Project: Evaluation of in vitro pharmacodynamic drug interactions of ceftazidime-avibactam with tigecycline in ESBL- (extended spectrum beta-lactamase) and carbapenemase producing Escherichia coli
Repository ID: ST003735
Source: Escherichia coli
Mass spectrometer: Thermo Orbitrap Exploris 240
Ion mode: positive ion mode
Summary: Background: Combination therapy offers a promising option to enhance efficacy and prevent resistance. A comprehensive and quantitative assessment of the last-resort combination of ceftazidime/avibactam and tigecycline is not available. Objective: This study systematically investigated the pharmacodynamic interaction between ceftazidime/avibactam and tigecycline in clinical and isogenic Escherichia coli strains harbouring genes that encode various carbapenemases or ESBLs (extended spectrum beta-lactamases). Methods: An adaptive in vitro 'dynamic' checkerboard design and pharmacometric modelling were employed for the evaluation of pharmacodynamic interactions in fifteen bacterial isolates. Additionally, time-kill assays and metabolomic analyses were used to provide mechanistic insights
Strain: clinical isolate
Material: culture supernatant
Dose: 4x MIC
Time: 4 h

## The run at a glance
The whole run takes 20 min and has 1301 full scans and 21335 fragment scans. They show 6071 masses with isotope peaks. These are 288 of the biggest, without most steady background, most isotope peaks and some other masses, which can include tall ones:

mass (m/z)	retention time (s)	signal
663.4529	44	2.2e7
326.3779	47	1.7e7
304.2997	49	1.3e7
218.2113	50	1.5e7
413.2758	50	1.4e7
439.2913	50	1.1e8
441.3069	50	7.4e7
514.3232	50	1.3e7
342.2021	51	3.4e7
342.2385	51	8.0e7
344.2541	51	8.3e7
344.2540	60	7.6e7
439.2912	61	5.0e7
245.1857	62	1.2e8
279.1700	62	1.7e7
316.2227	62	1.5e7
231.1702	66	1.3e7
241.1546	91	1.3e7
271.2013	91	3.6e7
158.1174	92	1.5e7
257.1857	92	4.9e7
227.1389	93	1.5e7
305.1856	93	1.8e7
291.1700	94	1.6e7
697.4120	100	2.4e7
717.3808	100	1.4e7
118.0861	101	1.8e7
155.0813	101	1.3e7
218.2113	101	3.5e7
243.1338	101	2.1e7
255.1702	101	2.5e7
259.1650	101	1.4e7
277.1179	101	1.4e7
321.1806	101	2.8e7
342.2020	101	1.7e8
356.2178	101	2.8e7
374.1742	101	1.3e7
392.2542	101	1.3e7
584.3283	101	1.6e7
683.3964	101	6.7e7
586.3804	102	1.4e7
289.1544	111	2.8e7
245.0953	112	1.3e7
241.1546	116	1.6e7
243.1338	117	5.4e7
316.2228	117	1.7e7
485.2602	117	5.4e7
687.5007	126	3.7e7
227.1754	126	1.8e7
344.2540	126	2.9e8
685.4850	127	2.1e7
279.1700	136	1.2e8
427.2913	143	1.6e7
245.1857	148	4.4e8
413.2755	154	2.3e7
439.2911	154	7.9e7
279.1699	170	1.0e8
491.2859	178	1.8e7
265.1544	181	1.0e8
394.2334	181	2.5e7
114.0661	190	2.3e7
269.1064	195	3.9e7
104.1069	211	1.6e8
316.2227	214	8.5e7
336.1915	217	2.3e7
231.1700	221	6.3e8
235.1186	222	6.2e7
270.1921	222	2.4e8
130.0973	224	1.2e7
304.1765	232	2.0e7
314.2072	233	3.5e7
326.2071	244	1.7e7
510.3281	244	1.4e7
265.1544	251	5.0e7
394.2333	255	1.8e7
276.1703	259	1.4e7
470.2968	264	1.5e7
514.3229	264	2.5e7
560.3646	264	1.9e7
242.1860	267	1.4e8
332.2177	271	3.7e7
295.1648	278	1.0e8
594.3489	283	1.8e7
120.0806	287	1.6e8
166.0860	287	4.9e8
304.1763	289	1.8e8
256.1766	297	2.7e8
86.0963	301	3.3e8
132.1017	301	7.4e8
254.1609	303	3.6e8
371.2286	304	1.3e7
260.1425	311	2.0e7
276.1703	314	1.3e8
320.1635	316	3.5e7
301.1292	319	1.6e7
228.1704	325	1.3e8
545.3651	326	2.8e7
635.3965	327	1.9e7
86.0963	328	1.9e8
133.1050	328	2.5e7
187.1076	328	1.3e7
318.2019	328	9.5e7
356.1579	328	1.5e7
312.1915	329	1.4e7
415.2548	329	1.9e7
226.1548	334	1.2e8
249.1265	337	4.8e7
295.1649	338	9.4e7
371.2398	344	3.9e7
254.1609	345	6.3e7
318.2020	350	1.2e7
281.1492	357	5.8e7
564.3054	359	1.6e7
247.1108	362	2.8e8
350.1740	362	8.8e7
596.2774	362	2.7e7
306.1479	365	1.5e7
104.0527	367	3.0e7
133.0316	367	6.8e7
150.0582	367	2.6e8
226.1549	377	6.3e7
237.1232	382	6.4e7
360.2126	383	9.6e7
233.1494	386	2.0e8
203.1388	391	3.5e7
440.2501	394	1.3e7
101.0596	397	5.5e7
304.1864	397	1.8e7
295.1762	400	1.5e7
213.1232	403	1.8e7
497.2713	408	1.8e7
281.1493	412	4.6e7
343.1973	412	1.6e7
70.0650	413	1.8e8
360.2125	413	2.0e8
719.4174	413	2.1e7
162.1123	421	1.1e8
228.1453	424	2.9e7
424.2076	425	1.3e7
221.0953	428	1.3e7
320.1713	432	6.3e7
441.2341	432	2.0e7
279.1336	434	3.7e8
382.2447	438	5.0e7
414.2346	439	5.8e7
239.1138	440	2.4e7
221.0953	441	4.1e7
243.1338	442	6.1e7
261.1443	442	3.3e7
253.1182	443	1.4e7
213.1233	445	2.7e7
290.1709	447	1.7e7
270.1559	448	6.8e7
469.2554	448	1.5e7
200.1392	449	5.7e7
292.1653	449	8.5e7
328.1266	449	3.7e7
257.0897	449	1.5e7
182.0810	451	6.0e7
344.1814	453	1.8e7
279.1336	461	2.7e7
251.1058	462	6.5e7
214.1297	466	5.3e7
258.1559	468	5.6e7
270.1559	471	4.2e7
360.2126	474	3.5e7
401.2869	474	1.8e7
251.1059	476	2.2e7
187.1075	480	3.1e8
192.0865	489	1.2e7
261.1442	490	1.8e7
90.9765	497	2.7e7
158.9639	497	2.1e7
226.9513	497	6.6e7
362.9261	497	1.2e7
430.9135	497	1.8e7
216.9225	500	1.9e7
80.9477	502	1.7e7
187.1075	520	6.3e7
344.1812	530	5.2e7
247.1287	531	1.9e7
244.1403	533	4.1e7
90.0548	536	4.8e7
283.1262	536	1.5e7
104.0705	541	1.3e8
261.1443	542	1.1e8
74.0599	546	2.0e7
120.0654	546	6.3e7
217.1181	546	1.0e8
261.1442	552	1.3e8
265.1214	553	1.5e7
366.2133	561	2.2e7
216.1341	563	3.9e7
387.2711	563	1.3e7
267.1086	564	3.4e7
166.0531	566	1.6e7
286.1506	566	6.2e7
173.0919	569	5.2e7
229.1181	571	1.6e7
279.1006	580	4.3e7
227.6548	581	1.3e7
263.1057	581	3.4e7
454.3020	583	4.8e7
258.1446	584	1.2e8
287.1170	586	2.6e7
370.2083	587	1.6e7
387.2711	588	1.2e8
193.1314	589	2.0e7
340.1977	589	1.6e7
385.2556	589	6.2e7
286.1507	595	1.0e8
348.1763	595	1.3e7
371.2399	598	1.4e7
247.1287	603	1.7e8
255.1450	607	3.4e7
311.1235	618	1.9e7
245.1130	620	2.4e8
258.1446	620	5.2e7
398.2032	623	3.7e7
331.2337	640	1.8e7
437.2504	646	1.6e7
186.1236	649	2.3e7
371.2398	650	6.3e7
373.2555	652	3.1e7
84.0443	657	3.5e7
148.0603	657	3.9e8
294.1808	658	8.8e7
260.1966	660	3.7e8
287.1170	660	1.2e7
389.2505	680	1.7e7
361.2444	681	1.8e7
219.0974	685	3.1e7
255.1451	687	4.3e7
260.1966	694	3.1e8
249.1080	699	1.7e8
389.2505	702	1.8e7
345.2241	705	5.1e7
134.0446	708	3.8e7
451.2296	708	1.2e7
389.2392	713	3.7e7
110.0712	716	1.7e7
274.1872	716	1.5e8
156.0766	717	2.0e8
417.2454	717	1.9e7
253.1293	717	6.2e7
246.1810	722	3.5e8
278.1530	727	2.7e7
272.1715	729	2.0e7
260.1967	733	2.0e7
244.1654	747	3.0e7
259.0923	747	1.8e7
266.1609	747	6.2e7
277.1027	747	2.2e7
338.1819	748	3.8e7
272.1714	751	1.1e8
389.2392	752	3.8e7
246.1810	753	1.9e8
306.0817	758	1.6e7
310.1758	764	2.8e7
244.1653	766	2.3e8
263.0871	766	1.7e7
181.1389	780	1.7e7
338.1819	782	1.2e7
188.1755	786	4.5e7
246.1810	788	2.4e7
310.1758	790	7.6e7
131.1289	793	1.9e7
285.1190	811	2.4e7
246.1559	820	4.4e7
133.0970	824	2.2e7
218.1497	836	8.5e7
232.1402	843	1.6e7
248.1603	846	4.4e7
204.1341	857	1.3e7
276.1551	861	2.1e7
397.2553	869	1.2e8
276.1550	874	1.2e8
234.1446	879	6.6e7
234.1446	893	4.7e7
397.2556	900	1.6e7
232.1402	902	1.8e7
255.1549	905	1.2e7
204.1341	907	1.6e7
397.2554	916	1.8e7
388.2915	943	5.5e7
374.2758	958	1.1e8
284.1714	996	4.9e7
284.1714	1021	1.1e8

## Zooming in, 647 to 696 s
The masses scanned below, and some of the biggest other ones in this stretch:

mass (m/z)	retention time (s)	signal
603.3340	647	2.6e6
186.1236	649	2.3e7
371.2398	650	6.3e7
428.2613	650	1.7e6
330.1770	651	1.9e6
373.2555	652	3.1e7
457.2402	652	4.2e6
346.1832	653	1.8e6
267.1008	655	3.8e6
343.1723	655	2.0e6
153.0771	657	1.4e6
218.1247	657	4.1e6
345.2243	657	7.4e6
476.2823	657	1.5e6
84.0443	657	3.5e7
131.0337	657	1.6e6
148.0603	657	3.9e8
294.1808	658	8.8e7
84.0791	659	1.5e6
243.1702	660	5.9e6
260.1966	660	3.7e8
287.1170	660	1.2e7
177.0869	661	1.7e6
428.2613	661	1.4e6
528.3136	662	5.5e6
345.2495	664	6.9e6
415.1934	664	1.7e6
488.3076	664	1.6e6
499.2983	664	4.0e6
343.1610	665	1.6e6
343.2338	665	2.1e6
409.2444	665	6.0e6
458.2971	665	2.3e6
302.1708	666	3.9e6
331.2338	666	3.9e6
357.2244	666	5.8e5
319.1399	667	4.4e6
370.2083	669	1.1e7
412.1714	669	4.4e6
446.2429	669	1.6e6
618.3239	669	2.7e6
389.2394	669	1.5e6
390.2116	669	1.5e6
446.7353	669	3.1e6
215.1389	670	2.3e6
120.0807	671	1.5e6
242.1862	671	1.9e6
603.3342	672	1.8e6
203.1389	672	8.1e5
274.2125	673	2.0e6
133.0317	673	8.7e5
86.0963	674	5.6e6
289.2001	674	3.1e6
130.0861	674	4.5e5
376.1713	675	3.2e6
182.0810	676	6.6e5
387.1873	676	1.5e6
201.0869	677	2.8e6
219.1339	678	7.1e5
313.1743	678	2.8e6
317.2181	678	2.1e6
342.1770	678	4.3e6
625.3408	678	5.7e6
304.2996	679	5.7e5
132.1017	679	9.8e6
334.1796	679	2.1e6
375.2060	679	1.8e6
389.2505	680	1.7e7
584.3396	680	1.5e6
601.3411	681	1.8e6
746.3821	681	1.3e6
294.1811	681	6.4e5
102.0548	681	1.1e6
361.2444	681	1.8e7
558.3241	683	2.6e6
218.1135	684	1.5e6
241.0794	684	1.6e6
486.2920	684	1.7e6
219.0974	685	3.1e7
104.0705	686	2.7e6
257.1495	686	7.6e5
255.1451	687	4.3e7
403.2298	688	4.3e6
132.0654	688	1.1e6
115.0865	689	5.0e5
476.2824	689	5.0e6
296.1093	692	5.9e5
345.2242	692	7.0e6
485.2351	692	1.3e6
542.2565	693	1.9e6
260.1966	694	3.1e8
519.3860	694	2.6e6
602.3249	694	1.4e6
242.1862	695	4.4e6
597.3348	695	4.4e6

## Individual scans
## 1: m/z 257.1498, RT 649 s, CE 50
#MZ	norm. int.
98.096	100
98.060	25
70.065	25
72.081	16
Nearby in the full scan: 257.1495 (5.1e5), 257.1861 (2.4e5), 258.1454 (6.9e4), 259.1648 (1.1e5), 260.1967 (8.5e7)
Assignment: C12H21N2O4+; most likely C12H20N2O4 as [M+H]+. No structure assigned. Confidence 0.74.
Peaks:
m/z 70.065 C4H8N+
m/z 72.081 C4H10N+
m/z 98.060 C5H8NO+
m/z 98.096 C6H12N+
Chance of each structure for C12H20N2O4 [M+H]+:
CCC(C)C(NC(=O)CN1CCCC1=O)C(=O)O: 10%
CC(C)CC(NC(=O)C1CCCN1C=O)C(=O)O (in silico): 6%
CCC(C)C(NC(=O)C1CCCN1C=O)C(=O)O (in silico): 5%
CC(C)CC(NC(=O)CN1CCCC1=O)C(=O)O: 3%
other: 76%

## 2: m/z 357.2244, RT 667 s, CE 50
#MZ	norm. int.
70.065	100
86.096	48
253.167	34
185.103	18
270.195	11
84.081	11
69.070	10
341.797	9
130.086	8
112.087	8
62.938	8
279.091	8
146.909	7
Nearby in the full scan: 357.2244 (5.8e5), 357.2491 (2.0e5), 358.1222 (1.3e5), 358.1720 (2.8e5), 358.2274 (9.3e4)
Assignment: Formula candidates: C15H29N6O4+ 0.40. Low-mass fragments fit 130.086 C6H12NO2+, 112.087 C5H10N3+, 86.096 C5H12N+, 84.081 C5H10N+, 70.065 C4H8N+, 69.070 C5H9+.

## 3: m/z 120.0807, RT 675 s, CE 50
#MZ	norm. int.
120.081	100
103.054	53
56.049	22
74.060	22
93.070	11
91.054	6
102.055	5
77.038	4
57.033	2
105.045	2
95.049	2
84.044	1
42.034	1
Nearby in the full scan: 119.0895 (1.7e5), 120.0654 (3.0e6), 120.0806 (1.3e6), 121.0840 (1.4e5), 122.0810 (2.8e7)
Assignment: Composition C8H10N+; not identified further. May be an in-source fragment. Confidence 1.00.
Peaks:
m/z 56.049 C3H6N+ (loss of C5H4)
m/z 77.038 C6H5+ (loss of C2H5N)
m/z 91.054 C7H7+ (loss of CH3N)
m/z 93.070 C7H9+ (loss of HCN)
m/z 103.054 C8H7+ (loss of NH3)
m/z 120.081 C8H10N+ (precursor)

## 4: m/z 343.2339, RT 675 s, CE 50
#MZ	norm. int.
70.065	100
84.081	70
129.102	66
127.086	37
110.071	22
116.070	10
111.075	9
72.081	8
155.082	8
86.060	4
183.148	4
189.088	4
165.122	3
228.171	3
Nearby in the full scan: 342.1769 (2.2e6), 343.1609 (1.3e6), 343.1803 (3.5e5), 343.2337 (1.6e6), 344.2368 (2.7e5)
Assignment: C16H31N4O4+; most likely C16H30N4O4 as [M+H]+. No structure assigned. Confidence 0.96. Likely class: Carboxylic acids and derivatives.
Peaks:
m/z 70.065 C4H8N+
m/z 72.081 C4H10N+
m/z 84.081 C5H10N+
m/z 86.060 C4H8NO+
m/z 110.071 C5H8N3+
m/z 116.070 C5H10NO2+
m/z 127.086 C6H11N2O+
m/z 129.102 C6H13N2O+
m/z 155.082 C7H11N2O2+
Chance of each structure for C16H30N4O4 [M+H]+:
Lys-Val-Pro, CC(C)C(NC(=O)C(N)CCCCN)C(=O)N1CCCC1C(=O)O: 38%
Val-Lys-Pro, CC(C)C(N)C(=O)NC(CCCCN)C(=O)N1CCCC1C(=O)O: 3%
other: 59%

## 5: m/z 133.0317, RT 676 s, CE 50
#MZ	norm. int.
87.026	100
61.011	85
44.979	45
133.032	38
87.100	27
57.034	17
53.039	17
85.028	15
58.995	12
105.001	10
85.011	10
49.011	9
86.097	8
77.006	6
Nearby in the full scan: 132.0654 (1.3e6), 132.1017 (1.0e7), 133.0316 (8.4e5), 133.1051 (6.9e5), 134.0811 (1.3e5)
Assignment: Composition C5H9O2S+; not identified further. Confidence 1.00.
Peaks:
m/z 44.979 CHS+ (loss of C4H8O2)
m/z 49.011 CH5S+ (loss of C4H4O2)
m/z 53.039 C4H5+ (loss of CH4O2S)
m/z 57.034 C3H5O+ (loss of C2H4OS)
m/z 58.995 C2H3S+ (loss of C3H6O2)
m/z 61.011 C2H5S+ (loss of C3H4O2)
m/z 77.006 C2H5OS+ (loss of C3H4O)
m/z 85.011 C4H5S+ (loss of CH4O2)
m/z 85.028 C4H5O2+ (loss of CH4S)
m/z 87.026 C4H7S+ (loss of CH2O2)
m/z 105.001 C3H5O2S+ (loss of C2H4)
m/z 133.032 C5H9O2S+ (precursor)

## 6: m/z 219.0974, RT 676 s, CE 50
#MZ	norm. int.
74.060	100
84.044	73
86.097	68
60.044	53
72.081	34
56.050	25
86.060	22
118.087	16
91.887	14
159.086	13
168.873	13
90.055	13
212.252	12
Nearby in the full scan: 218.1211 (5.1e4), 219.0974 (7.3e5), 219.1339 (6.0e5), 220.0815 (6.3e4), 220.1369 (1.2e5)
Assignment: C8H15N2O5+; most likely C8H14N2O5 as [M+H]+. No structure assigned. Confidence 0.98. Likely class: Carboxylic acids and derivatives.
Peaks:
m/z 56.050 C3H6N+
m/z 60.044 C2H6NO+
m/z 72.081 C4H10N+
m/z 74.060 C3H8NO+
m/z 84.044 C4H6NO+
m/z 86.060 C4H8NO+
m/z 86.097 C5H12N+
m/z 90.055 C3H8NO2+
m/z 118.087 C5H12NO2+

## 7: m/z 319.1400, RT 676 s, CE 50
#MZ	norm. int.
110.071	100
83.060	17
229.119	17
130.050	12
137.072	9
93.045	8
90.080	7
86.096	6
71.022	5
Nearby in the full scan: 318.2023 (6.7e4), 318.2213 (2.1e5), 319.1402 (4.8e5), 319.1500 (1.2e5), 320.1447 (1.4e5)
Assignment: C15H19N4O4+; most likely C15H18N4O4 as [M+H]+. No structure assigned. Confidence 0.95. Likely class: Carboxylic acids and derivatives.
Peaks:
m/z 83.060 C4H7N2+
m/z 86.096 C5H12N+
m/z 93.045 C5H5N2+
m/z 110.071 C5H8N3+
m/z 130.050 C5H8NO3+
m/z 137.072 C7H9N2O+
Chance of each structure for C15H18N4O4 [M+H]+:
histidyltyrosine, NC(Cc1cnc[nH]1)C(=O)NC(Cc1ccc(O)cc1)C(=O)O: 46%
YH dipeptide, NC(Cc1ccc(O)cc1)C(=O)NC(Cc1cnc[nH]1)C(=O)O: 6%
other: 48%

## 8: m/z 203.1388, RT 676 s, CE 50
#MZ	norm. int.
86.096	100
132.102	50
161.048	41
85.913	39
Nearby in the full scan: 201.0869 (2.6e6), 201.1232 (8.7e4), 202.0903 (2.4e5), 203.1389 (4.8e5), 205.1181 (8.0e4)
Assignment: C9H19N2O3+; most likely C9H18N2O3 as [M+H]+. No structure assigned. Confidence 0.90.
Peaks:
m/z 86.096 C5H12N+
m/z 132.102 C6H14NO2+ (loss of C3H5NO)

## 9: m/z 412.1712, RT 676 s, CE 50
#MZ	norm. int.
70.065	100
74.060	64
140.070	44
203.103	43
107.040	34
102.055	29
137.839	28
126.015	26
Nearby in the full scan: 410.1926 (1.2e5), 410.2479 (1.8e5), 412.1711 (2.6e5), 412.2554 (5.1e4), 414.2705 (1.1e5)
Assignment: C18H26N3O8+; most likely C18H25N3O8 as [M+H]+. No structure assigned. Confidence 0.93.
Peaks:
m/z 70.065 C4H8N+
m/z 74.060 C3H8NO+
m/z 102.055 C4H8NO2+
m/z 140.070 C7H10NO2+
m/z 203.103 C8H15N2O4+
Chance of each structure for C18H25N3O8 [M+H]+:
Thr-Glu-Tyr, CC(O)C(N)C(=O)NC(CCC(=O)O)C(=O)NC(Cc1ccc(O)cc1)C(=O)O: 8%
Glu-Thr-Tyr, CC(O)C(NC(=O)C(N)CCC(=O)O)C(=O)NC(Cc1ccc(O)cc1)C(=O)O: 5%
other: 87%

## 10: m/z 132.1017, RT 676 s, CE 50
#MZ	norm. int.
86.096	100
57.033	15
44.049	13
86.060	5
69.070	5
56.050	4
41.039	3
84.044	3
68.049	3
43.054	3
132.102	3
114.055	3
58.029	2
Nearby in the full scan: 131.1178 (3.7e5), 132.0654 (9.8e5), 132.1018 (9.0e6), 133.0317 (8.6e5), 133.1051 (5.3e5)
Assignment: Level 3: C6H13NO2 | [M+H]+ | Leucine or isomer | CC(C)CC(N)C(=O)O The spectrum does not separate it from Norleucine (CCCCC(N)C(=O)O).
Peaks:
m/z 41.039 C3H5+ (loss of C3H9NO2)
m/z 43.054 C3H7+ (loss of C3H7NO2)
m/z 44.049 C2H6N+ (loss of C4H8O2)
m/z 69.070 C5H9+ (loss of CH5NO2)
m/z 86.096 C5H12N+ (loss of CH2O2)
m/z 132.102 C6H14NO2+ (precursor)

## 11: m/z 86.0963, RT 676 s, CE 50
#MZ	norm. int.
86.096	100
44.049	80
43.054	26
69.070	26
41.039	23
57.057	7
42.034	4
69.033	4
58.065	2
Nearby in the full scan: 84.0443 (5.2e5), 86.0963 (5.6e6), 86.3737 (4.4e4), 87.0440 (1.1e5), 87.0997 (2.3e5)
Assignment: Composition C5H12N+; not identified further. May be an in-source fragment. Confidence 1.00.
Peaks:
m/z 41.039 C3H5+ (loss of C2H7N)
m/z 42.034 C2H4N+ (loss of C3H8)
m/z 43.054 C3H7+ (loss of C2H5N)
m/z 44.049 C2H6N+ (loss of C3H6)
m/z 69.070 C5H9+ (loss of NH3)
m/z 86.096 C5H12N+ (precursor)

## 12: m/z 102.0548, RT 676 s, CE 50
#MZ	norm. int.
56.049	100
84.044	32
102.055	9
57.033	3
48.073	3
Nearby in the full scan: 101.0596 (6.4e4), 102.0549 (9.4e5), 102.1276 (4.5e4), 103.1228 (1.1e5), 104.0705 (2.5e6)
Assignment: Composition C4H8NO2+; not identified further. May be an in-source fragment. Confidence 1.00.
Peaks:
m/z 56.049 C3H6N+ (loss of CH2O2)
m/z 84.044 C4H6NO+ (loss of H2O)
m/z 102.055 C4H8NO2+ (precursor)

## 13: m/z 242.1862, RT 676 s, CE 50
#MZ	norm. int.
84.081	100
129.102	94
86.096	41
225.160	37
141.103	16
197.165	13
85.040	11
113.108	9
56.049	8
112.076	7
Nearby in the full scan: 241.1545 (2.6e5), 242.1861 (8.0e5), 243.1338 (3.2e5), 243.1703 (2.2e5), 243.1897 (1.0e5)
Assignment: C12H24N3O2+; most likely C12H23N3O2 as [M+H]+. No structure assigned. Confidence 0.77.
Peaks:
m/z 56.049 C3H6N+
m/z 84.081 C5H10N+
m/z 85.040 C3H5N2O+
m/z 86.096 C5H12N+
m/z 112.076 C6H10NO+
m/z 113.108 C6H13N2+
m/z 129.102 C6H13N2O+
m/z 141.103 C7H13N2O+
m/z 197.165 C11H21N2O+ (loss of CH3NO)
m/z 225.160 C12H21N2O2+ (loss of NH3)
Chance of each structure for C12H23N3O2 [M+H]+:
3-(4-aminobutyl)-6-(2-methylpropyl)piperazine-2,5-dione, CC(C)CC1NC(=O)C(CCCCN)NC1=O: 24%
3-(4-aminobutyl)-6-[(2S)-butan-2-yl]piperazine-2,5-dione, CCC(C)C1NC(=O)C(CCCCN)NC1=O (in silico): 4%
other: 72%

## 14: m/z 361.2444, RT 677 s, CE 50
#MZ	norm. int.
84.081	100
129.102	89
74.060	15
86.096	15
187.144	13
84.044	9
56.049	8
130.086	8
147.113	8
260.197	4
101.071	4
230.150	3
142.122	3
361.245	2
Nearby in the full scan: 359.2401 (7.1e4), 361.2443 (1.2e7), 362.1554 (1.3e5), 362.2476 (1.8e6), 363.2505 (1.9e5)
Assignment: C16H33N4O5+; most likely C16H32N4O5 as [M+H]+. No structure assigned. Confidence 1.00.
Peaks:
m/z 56.049 C3H6N+
m/z 74.060 C3H8NO+
m/z 84.044 C4H6NO+
m/z 84.081 C5H10N+
m/z 86.096 C5H12N+
m/z 129.102 C6H13N2O+
m/z 130.086 C6H12NO2+
m/z 147.113 C6H15N2O2+
m/z 187.144 C9H19N2O2+
m/z 361.245 C16H33N4O5+ (precursor)
Chance of each structure for C16H32N4O5 [M+H]+:
Thr-Lys-Leu, CC(C)CC(NC(=O)C(CCCCN)NC(=O)C(N)C(C)O)C(=O)O: 27%
Thr-Lys-Ile, CCC(C)C(NC(=O)C(CCCCN)NC(=O)C(N)C(C)O)C(=O)O: 5%
other: 68%

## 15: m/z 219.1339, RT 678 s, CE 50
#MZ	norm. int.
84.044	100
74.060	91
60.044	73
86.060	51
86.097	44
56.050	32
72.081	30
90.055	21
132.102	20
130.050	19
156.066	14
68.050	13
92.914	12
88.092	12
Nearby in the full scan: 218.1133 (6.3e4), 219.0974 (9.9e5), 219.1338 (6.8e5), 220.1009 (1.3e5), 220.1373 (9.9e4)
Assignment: C9H19N2O4+; most likely C9H18N2O4 as [M+H]+. No structure assigned. Confidence 0.96. Likely class: Carboxylic acids and derivatives.
Peaks:
m/z 56.050 C3H6N+
m/z 60.044 C2H6NO+
m/z 68.050 C4H6N+
m/z 72.081 C4H10N+
m/z 74.060 C3H8NO+
m/z 84.044 C4H6NO+
m/z 86.060 C4H8NO+
m/z 86.097 C5H12N+
m/z 90.055 C3H8NO2+
m/z 130.050 C5H8NO3+ (loss of C4H11NO)
m/z 132.102 C6H14NO2+ (loss of C3H5NO2)
m/z 156.066 C7H10NO3+

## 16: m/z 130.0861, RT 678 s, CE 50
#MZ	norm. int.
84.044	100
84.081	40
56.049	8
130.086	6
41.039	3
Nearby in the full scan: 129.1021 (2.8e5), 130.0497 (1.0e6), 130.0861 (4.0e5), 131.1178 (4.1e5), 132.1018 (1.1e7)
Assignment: C6H12NO2+; most likely C6H11NO2 as [M+H]+. No structure assigned. Confidence 0.97.
Peaks:
m/z 56.049 C3H6N+ (loss of C3H6O2)
m/z 84.044 C4H6NO+ (loss of C2H6O)
m/z 84.081 C5H10N+ (loss of CH2O2)
m/z 130.086 C6H12NO2+ (precursor)
Chance of each structure for C6H11NO2 [M+H]+:
Pipecolic acid, O=C(O)C1CCCCN1: 34%
other: 66%

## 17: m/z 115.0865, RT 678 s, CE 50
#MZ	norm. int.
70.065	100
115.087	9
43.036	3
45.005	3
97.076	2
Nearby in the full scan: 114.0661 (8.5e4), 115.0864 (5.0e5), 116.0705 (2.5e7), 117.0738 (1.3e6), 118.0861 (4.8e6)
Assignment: Composition C5H11N2O+; not identified further. May be an in-source fragment. Confidence 1.00.
Peaks:
m/z 70.065 C4H8N+ (loss of CH3NO)
m/z 115.087 C5H11N2O+ (precursor)

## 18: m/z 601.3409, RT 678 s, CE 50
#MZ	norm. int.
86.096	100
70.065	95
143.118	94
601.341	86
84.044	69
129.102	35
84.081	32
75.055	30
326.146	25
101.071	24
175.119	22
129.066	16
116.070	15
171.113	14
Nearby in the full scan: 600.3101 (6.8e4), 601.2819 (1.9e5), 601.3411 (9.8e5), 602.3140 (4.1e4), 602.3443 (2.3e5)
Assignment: C24H45N10O8+; most likely C24H44N10O8 as [M+H]+. No structure assigned. Confidence 0.96. Likely class: Polypeptides.
Peaks:
m/z 70.065 C4H8N+
m/z 75.055 C2H7N2O+
m/z 84.044 C4H6NO+
m/z 84.081 C5H10N+
m/z 86.096 C5H12N+
m/z 101.071 C4H9N2O+
m/z 116.070 C5H10NO2+
m/z 129.066 C5H9N2O2+
m/z 129.102 C6H13N2O+
m/z 143.118 C7H15N2O+
m/z 171.113 C8H15N2O2+
m/z 175.119 C6H15N4O2+
m/z 326.146 C13H20N5O5+
m/z 601.341 C24H45N10O8+ (precursor)

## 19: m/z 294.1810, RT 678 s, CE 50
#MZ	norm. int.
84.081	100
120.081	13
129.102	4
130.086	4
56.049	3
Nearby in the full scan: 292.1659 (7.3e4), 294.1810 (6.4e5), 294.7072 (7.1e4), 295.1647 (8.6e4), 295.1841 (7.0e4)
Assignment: C15H24N3O3+; most likely C15H23N3O3 as [M+H]+. No structure assigned. Confidence 0.99. Likely class: Carboxylic acids and derivatives.
Peaks:
m/z 84.081 C5H10N+
m/z 120.081 C8H10N+
m/z 129.102 C6H13N2O+
Chance of each structure for C15H23N3O3 [M+H]+:
Lysylphenylalanine, NCCCCC(N)C(=O)NC(Cc1ccccc1)C(=O)O: 53%
phenylalanyllysine, NCCCCC(NC(=O)C(N)Cc1ccccc1)C(=O)O: 6%
other: 41%

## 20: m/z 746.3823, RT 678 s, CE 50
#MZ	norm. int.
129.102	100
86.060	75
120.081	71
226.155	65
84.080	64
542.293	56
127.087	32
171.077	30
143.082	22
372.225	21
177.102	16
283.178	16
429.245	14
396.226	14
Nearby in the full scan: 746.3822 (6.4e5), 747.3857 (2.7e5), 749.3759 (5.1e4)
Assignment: C34H52N9O10+; most likely C34H51N9O10 as [M+H]+. No structure assigned. Confidence 0.91.
Peaks:
m/z 84.080 C5H10N+
m/z 86.060 C4H8NO+
m/z 120.081 C8H10N+
m/z 127.087 C6H11N2O+
m/z 129.102 C6H13N2O+
m/z 143.082 C6H11N2O2+
m/z 171.077 C7H11N2O3+
m/z 177.102 C10H13N2O+
m/z 226.155 C11H20N3O2+
m/z 283.178 C15H25NO4+•
m/z 372.225 C17H26N9O+
m/z 396.226 C19H26N9O+
m/z 542.293 C23H40N7O8+
Chance of each structure for C34H51N9O10 [M+H]+:
CC(NC(=O)CNC(=O)C(CCCCN)NC(=O)C1CCCN1C(=O)CNC(=O)C1CC(O)CN1C(=O)C(Cc1ccccc1)NC(=O)CN)C(=O)O (in silico): 15%
other: 85%

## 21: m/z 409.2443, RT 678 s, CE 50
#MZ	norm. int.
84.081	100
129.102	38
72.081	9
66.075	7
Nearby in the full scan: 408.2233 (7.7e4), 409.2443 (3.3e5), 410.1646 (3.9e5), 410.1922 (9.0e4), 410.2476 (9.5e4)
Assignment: [M+H]+ of C20H32N4O5; a weak lead is Lys-Val-Tyr, CC(C)C(NC(=O)C(N)CCCCN)C(=O)NC(Cc1ccc(O)cc1)C(=O)O or something close to it. Confidence 0.69.
Peaks:
m/z 72.081 C4H10N+
m/z 84.081 C5H10N+
m/z 129.102 C6H13N2O+

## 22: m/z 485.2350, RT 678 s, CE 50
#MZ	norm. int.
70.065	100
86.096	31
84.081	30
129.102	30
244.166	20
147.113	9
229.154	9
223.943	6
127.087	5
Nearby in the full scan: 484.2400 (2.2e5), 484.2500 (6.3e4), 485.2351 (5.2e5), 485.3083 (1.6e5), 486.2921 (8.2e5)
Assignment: Composition C20H33N6O8+; not identified further. A better scan would help confirm this. Confidence 0.97.
Peaks:
m/z 70.065 C4H8N+
m/z 84.081 C5H10N+
m/z 86.096 C5H12N+
m/z 127.087 C6H11N2O+
m/z 129.102 C6H13N2O+
m/z 147.113 C6H15N2O2+
m/z 229.154 C11H21N2O3+

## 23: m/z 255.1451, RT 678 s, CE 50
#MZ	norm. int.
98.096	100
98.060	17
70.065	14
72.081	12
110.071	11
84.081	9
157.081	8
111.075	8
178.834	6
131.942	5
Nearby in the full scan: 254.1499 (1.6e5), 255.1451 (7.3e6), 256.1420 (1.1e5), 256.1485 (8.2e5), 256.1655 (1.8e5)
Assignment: [M+H]+ of C11H18N4O3, probably Pimonidazole, O=[N+]([O-])c1nccn1CC(O)CN1CCCCC1. Confidence 0.78.
Peaks:
m/z 70.065 C4H8N+
m/z 72.081 C4H10N+
m/z 84.081 C5H10N+ tetrahydropyridinium (piperidine type)
m/z 98.060 C5H8NO+
m/z 98.096 C6H12N+ from *CN1CCCCC1
m/z 110.071 C5H8N3+
Chance of each structure for C11H18N4O3 [M+H]+:
Pimonidazole, O=[N+]([O-])c1nccn1CC(O)CN1CCCCC1: 78%
other: 22%

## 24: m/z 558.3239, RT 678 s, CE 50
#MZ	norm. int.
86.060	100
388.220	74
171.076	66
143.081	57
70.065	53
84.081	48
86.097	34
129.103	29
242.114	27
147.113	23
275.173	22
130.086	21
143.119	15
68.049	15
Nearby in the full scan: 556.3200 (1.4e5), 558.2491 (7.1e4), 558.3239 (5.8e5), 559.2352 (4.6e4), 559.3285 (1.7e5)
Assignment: C24H44N7O8+; most likely C24H43N7O8 as [M+H]+. No structure assigned. Confidence 0.98.
Peaks:
m/z 68.049 C4H6N+
m/z 70.065 C4H8N+
m/z 84.081 C5H10N+
m/z 86.060 C4H8NO+
m/z 86.097 C5H12N+
m/z 129.103 C6H13N2O+
m/z 130.086 C6H12NO2+
m/z 143.081 C6H11N2O2+
m/z 143.119 C7H15N2O+
m/z 147.113 C6H15N2O2+
m/z 171.076 C7H11N2O3+
m/z 242.114 C10H16N3O4+
m/z 388.220 C16H30N5O6+

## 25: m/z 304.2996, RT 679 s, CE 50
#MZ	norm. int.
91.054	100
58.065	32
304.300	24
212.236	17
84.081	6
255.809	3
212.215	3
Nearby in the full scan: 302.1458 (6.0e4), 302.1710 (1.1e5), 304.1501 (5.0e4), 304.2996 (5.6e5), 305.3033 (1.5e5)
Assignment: Composition C21H38N+; not identified further. Confidence 1.00. Likely class: Benzene and substituted derivatives.
Peaks:
m/z 58.065 C3H8N+
m/z 84.081 C5H10N+
m/z 91.054 C7H7+
m/z 304.300 C21H38N+ (precursor)

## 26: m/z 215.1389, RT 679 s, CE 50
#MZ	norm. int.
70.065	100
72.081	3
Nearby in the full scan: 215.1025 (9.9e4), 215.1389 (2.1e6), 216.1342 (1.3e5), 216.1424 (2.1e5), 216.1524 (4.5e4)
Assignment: [M+H]+ of C10H18N2O3; probably H-Pro-Val-OH, CC(C)C(NC(=O)C1CCCN1)C(=O)O or a near isomer. Confidence 0.78. Likely class: Carboxylic acids and derivatives.
Peaks:
m/z 70.065 C4H8N+

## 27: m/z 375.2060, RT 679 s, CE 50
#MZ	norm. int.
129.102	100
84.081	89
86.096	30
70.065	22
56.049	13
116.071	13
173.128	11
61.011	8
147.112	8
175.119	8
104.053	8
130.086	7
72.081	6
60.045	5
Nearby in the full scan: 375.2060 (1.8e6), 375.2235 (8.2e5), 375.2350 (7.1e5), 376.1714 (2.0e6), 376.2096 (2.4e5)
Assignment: C16H31N4O4S+; most likely C16H30N4O4S as [M+H]+. No structure assigned. A better scan would help confirm this. Confidence 0.92.
Peaks:
m/z 56.049 C3H6N+
m/z 60.045 C2H6NO+
m/z 61.011 C2H5S+
m/z 70.065 C4H8N+
m/z 72.081 C4H10N+
m/z 84.081 C5H10N+
m/z 86.096 C5H12N+
m/z 104.053 C4H10NS+
m/z 116.071 C5H10NO2+
m/z 129.102 C6H13N2O+
m/z 130.086 C6H12NO2+
m/z 147.112 C6H15N2O2+
m/z 173.128 C8H17N2O2+
m/z 175.119 C6H15N4O2+
Chance of each structure for C16H30N4O4S [M+H]+:
Met-Lys-Pro, CSCCC(N)C(=O)NC(CCCCN)C(=O)N1CCCC1C(=O)O: 39%
other: 61%

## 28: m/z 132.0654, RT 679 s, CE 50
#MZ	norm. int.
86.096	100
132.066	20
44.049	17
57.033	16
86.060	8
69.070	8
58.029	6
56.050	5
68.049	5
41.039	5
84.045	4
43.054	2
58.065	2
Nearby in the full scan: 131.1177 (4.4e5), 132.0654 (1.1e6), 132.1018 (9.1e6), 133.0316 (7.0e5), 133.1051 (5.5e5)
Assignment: Composition C5H10NO3+; not identified further. Much of the strong signal is not assigned to this ion. The spectrum may be mixed.

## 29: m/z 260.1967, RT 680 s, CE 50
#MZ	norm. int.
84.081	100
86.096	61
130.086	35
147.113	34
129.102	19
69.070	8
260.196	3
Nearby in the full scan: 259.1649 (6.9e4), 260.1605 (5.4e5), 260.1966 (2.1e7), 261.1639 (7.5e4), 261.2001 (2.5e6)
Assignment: [M+H]+ of C12H25N3O3; a weak lead is H-Lys-Leu-OH, CC(C)CC(NC(=O)C(N)CCCCN)C(=O)O or something close to it. Confidence 0.56.
Peaks:
m/z 69.070 C5H9+
m/z 84.081 C5H10N+
m/z 86.096 C5H12N+
m/z 129.102 C6H13N2O+
m/z 130.086 C6H12NO2+
m/z 147.113 C6H15N2O2+
m/z 260.196 C12H26N3O3+ (precursor)

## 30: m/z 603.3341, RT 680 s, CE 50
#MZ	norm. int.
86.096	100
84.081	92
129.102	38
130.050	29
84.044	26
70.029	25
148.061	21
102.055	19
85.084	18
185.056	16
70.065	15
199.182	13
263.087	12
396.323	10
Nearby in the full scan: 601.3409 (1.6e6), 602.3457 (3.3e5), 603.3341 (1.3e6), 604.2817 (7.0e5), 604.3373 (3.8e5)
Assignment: C26H47N6O10+; most likely C26H46N6O10 as [M+H]+. No structure assigned. Confidence 0.78.
Peaks:
m/z 70.029 C3H4NO+
m/z 70.065 C4H8N+
m/z 84.044 C4H6NO+
m/z 84.081 C5H10N+
m/z 86.096 C5H12N+
m/z 102.055 C4H8NO2+
m/z 129.102 C6H13N2O+
m/z 130.050 C5H8NO3+
m/z 148.061 C5H10NO4+
m/z 185.056 C7H9N2O4+
m/z 263.087 C9H15N2O7+

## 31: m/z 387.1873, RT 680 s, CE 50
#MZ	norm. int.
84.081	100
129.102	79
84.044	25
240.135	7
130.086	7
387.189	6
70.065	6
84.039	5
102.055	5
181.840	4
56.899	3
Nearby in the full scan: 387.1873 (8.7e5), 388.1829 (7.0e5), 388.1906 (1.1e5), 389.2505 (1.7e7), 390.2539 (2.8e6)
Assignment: C16H27N4O7+; most likely C16H28N4O8 as [M+H-H2O]+. No structure assigned. Confidence 0.91.
Peaks:
m/z 70.065 C4H8N+
m/z 84.044 C4H6NO+
m/z 84.081 C5H10N+
m/z 102.055 C4H8NO2+
m/z 129.102 C6H13N2O+
m/z 130.086 C6H12NO2+
m/z 387.189 C16H27N4O7+ (precursor)
Chance of each structure:
NCCCCC(NC(=O)C1CCC(=O)N1)C(=O)NC(CCC(=O)O)C(=O)O as [M+H]+ (in silico): 7%
PyroGlu-Glu-Lys, NCCCCC(NC(=O)C(CCC(=O)O)NC(=O)C1CCC(=O)N1)C(=O)O as [M+H]+: 4%
Glu-Lys-Glu, NCCCCC(NC(=O)C(N)CCC(=O)O)C(=O)NC(CCC(=O)O)C(=O)O as [M+H-H2O]+: 3%
other: 86%

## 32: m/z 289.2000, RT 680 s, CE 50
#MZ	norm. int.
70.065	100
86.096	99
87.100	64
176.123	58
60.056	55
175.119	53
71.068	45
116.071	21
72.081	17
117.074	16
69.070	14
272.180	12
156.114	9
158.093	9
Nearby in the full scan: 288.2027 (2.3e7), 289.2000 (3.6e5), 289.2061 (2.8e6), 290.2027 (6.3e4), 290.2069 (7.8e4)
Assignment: Low-mass fragments fit 158.093 C6H12N3O2+, 86.096 C5H12N+, 72.081 C4H10N+, 70.065 C4H8N+, 69.070 C5H9+. The spectrum may be mixed.

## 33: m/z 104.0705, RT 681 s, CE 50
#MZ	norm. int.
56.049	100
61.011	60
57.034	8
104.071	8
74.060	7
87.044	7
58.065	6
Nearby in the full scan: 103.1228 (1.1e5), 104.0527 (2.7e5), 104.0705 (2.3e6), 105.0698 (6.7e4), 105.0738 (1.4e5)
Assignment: C4H10NO2+; most likely C4H9NO2 as [M+H]+. No structure assigned. Confidence 0.86.
Peaks:
m/z 56.049 C3H6N+ (loss of CH4O2)
m/z 57.034 C3H5O+ (loss of CH5NO)
m/z 58.065 C3H8N+ (loss of CH2O2)
m/z 74.060 C3H8NO+ (loss of CH2O)
m/z 87.044 C4H7O2+ (loss of NH3)
m/z 104.071 C4H10NO2+ (precursor)
Chance of each structure for C4H9NO2 [M+H]+:
(3-aminooxetan-3-yl)methanol, NC1(CO)COC1: 11%
other: 89%

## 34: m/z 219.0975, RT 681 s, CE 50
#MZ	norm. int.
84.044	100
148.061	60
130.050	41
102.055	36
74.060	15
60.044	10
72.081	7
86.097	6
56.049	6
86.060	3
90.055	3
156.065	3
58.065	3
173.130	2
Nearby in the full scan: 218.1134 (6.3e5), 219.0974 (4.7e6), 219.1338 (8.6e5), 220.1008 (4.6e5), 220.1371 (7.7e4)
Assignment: [M+H]+ of C8H14N2O5; a weak lead is Alanine glutamate, CC(N)C(=O)NC(CCC(=O)O)C(=O)O or something close to it. Confidence 0.68.
Peaks:
m/z 56.049 C3H6N+
m/z 60.044 C2H6NO+
m/z 72.081 C4H10N+
m/z 74.060 C3H8NO+
m/z 84.044 C4H6NO+
m/z 86.097 C5H12N+
m/z 102.055 C4H8NO2+
m/z 130.050 C5H8NO3+ (loss of C3H7NO2)
m/z 148.061 C5H10NO4+ (loss of C3H5NO)

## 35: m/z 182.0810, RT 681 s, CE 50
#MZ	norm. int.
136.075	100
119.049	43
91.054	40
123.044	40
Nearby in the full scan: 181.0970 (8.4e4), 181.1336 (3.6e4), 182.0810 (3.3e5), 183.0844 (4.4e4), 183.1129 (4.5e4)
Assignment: [M+H]+ of C9H11NO3; a weak lead is Tyrosine, NC(Cc1ccc(O)cc1)C(=O)O or something close to it. Confidence 0.53.
Peaks:
m/z 91.054 C7H7+ (loss of C2H5NO3)
m/z 119.049 C8H7O+ (loss of CH5NO2)
m/z 123.044 C7H7O2+ (loss of C2H5NO)
m/z 136.075 C8H10NO+ (loss of CH2O2)
Chance of each structure for C9H11NO3 [M+H]+:
Tyrosine, NC(Cc1ccc(O)cc1)C(=O)O: 43%
o-Tyrosine, NC(Cc1ccccc1O)C(=O)O: 3%
3-Hydroxyphenylalanine, NC(Cc1cccc(O)c1)C(=O)O: 3%
other: 51%

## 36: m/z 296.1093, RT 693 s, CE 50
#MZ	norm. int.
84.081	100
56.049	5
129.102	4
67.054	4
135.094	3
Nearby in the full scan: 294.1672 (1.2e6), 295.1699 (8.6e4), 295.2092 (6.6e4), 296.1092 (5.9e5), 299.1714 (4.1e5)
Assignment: Low-mass fragments fit 84.081 C5H10N+, 56.049 C3H6N+.

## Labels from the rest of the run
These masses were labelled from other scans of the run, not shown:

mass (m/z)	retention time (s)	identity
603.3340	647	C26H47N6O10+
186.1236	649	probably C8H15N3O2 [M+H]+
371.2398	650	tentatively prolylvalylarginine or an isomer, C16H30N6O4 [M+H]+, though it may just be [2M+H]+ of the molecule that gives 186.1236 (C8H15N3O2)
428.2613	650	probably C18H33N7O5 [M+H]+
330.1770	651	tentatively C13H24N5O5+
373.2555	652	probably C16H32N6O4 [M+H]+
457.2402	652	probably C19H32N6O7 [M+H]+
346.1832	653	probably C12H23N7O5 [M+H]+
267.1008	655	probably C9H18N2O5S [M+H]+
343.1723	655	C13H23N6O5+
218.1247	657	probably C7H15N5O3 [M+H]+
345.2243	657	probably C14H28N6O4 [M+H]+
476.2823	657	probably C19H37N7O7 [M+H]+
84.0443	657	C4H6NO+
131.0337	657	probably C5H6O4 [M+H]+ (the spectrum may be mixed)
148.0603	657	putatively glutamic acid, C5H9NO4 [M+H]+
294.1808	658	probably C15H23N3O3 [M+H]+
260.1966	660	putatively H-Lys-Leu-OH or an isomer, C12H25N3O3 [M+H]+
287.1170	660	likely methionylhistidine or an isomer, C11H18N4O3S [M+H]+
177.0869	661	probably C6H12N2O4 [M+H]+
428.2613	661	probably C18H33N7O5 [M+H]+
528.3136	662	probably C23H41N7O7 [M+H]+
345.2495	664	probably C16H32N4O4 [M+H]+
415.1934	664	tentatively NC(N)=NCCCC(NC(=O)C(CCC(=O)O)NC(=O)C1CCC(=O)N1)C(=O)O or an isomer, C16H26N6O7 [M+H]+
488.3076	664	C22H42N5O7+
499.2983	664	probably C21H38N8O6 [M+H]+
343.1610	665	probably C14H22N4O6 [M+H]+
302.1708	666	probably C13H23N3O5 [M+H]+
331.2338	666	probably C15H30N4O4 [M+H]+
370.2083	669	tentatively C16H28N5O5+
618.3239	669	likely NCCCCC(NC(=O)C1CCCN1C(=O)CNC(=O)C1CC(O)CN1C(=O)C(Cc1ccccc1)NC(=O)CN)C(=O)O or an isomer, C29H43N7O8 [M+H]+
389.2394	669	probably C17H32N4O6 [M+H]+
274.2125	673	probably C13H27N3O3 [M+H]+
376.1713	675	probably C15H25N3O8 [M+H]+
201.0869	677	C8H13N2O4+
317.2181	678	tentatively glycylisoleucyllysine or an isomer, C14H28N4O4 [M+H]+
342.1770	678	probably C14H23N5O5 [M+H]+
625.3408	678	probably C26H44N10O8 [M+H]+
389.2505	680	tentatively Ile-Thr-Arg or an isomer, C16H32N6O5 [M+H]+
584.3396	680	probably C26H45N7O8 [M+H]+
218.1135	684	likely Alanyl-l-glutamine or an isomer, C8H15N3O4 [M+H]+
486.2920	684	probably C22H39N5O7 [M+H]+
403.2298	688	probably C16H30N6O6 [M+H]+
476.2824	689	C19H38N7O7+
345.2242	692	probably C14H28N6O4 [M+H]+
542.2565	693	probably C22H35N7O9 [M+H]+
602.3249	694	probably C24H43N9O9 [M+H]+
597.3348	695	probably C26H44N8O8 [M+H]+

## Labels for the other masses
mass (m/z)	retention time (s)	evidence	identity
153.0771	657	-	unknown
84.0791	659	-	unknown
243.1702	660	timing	probably [M+H-NH3]+ of the molecule that gives 260.1966 (putatively H-Lys-Leu-OH or an isomer)
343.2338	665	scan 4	probably C16H30N4O4 [M+H]+
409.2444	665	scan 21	tentatively Lys-Val-Tyr or an isomer, C20H32N4O5 [M+H]+
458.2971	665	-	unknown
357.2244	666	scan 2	unknown
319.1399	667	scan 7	probably C15H18N4O4 [M+H]+
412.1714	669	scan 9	probably C18H25N3O8 [M+H]+
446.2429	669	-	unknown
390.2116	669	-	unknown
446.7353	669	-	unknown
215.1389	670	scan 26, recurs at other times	likely H-Pro-Val-OH or an isomer, C10H18N2O3 [M+H]+ (perhaps background, or a peak's tail)
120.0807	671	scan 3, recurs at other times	C8H10N+ (perhaps background, or a peak's tail)
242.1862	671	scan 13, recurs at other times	probably C12H23N3O2 [M+H]+ (perhaps background, or a peak's tail)
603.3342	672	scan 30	probably C26H46N6O10 [M+H]+
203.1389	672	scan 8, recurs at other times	probably C9H18N2O3 [M+H]+ (perhaps background, or a peak's tail)
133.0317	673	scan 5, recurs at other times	C5H9O2S+ (perhaps background, or a peak's tail)
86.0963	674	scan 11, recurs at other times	C5H12N+ (perhaps background, or a peak's tail)
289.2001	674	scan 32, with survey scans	probably an isotope peak of 288.2028
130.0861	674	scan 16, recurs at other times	probably C6H11NO2 [M+H]+ (perhaps background, or a peak's tail)
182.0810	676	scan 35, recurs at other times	tentatively Tyrosine or an isomer, C9H11NO3 [M+H]+ (perhaps background, or a peak's tail)
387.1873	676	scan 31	probably C16H28N4O8 [M+H-H2O]+
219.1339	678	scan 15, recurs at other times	probably C9H18N2O4 [M+H]+ (perhaps background, or a peak's tail)
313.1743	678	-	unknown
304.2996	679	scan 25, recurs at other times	C21H38N+ (perhaps background, or a peak's tail)
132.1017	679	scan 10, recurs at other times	tentatively Leucine or an isomer, C6H13NO2 [M+H]+ (perhaps background, or a peak's tail)
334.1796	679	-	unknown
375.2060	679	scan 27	probably C16H30N4O4S [M+H]+
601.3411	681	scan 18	probably C24H44N10O8 [M+H]+
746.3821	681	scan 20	probably C34H51N9O10 [M+H]+
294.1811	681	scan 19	probably C15H23N3O3 [M+H]+
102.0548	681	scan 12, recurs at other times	C4H8NO2+ (perhaps background, or a peak's tail)
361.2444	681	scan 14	probably C16H32N4O5 [M+H]+
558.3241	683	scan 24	probably C24H43N7O8 [M+H]+
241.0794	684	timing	probably [M+Na]+ of the molecule that gives 219.0974 (tentatively Alanine glutamate or an isomer)
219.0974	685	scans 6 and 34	tentatively Alanine glutamate or an isomer, C8H14N2O5 [M+H]+
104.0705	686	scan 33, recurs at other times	probably C4H9NO2 [M+H]+ (perhaps background, or a peak's tail)
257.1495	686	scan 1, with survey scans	probably an isotope peak of 255.1451, and not the ion that its scan alone suggests
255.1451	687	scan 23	likely Pimonidazole, C11H18N4O3 [M+H]+
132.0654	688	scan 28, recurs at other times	probably C5H10NO3+ (the spectrum may be mixed) (perhaps background, or a peak's tail)
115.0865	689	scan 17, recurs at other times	C5H11N2O+ (perhaps background, or a peak's tail)
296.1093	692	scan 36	unknown
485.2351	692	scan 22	probably C20H33N6O8+
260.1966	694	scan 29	tentatively H-Lys-Leu-OH or an isomer, C12H25N3O3 [M+H]+
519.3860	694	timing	probably [2M+H]+ of the molecule that gives 260.1966 (tentatively H-Lys-Leu-OH or an isomer)
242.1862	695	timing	probably [M+H-H2O]+ of the molecule that gives 260.1966 (tentatively H-Lys-Leu-OH or an isomer)

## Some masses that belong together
- At 660 s, 2 masses probably come from one molecule, putatively H-Lys-Leu-OH or an isomer (C12H25N3O3): 260.1966 [M+H]+ and 243.1702 [M+H-NH3]+.
- At 685 s, 2 masses probably come from one molecule, tentatively Alanine glutamate or an isomer (C8H14N2O5): 219.0974 [M+H]+ and 241.0794 [M+Na]+.
- At 694 s, 3 masses probably come from one molecule, tentatively H-Lys-Leu-OH or an isomer (C12H25N3O3): 260.1966 [M+H]+, 242.1862 [M+H-H2O]+ and 519.3860 [2M+H]+.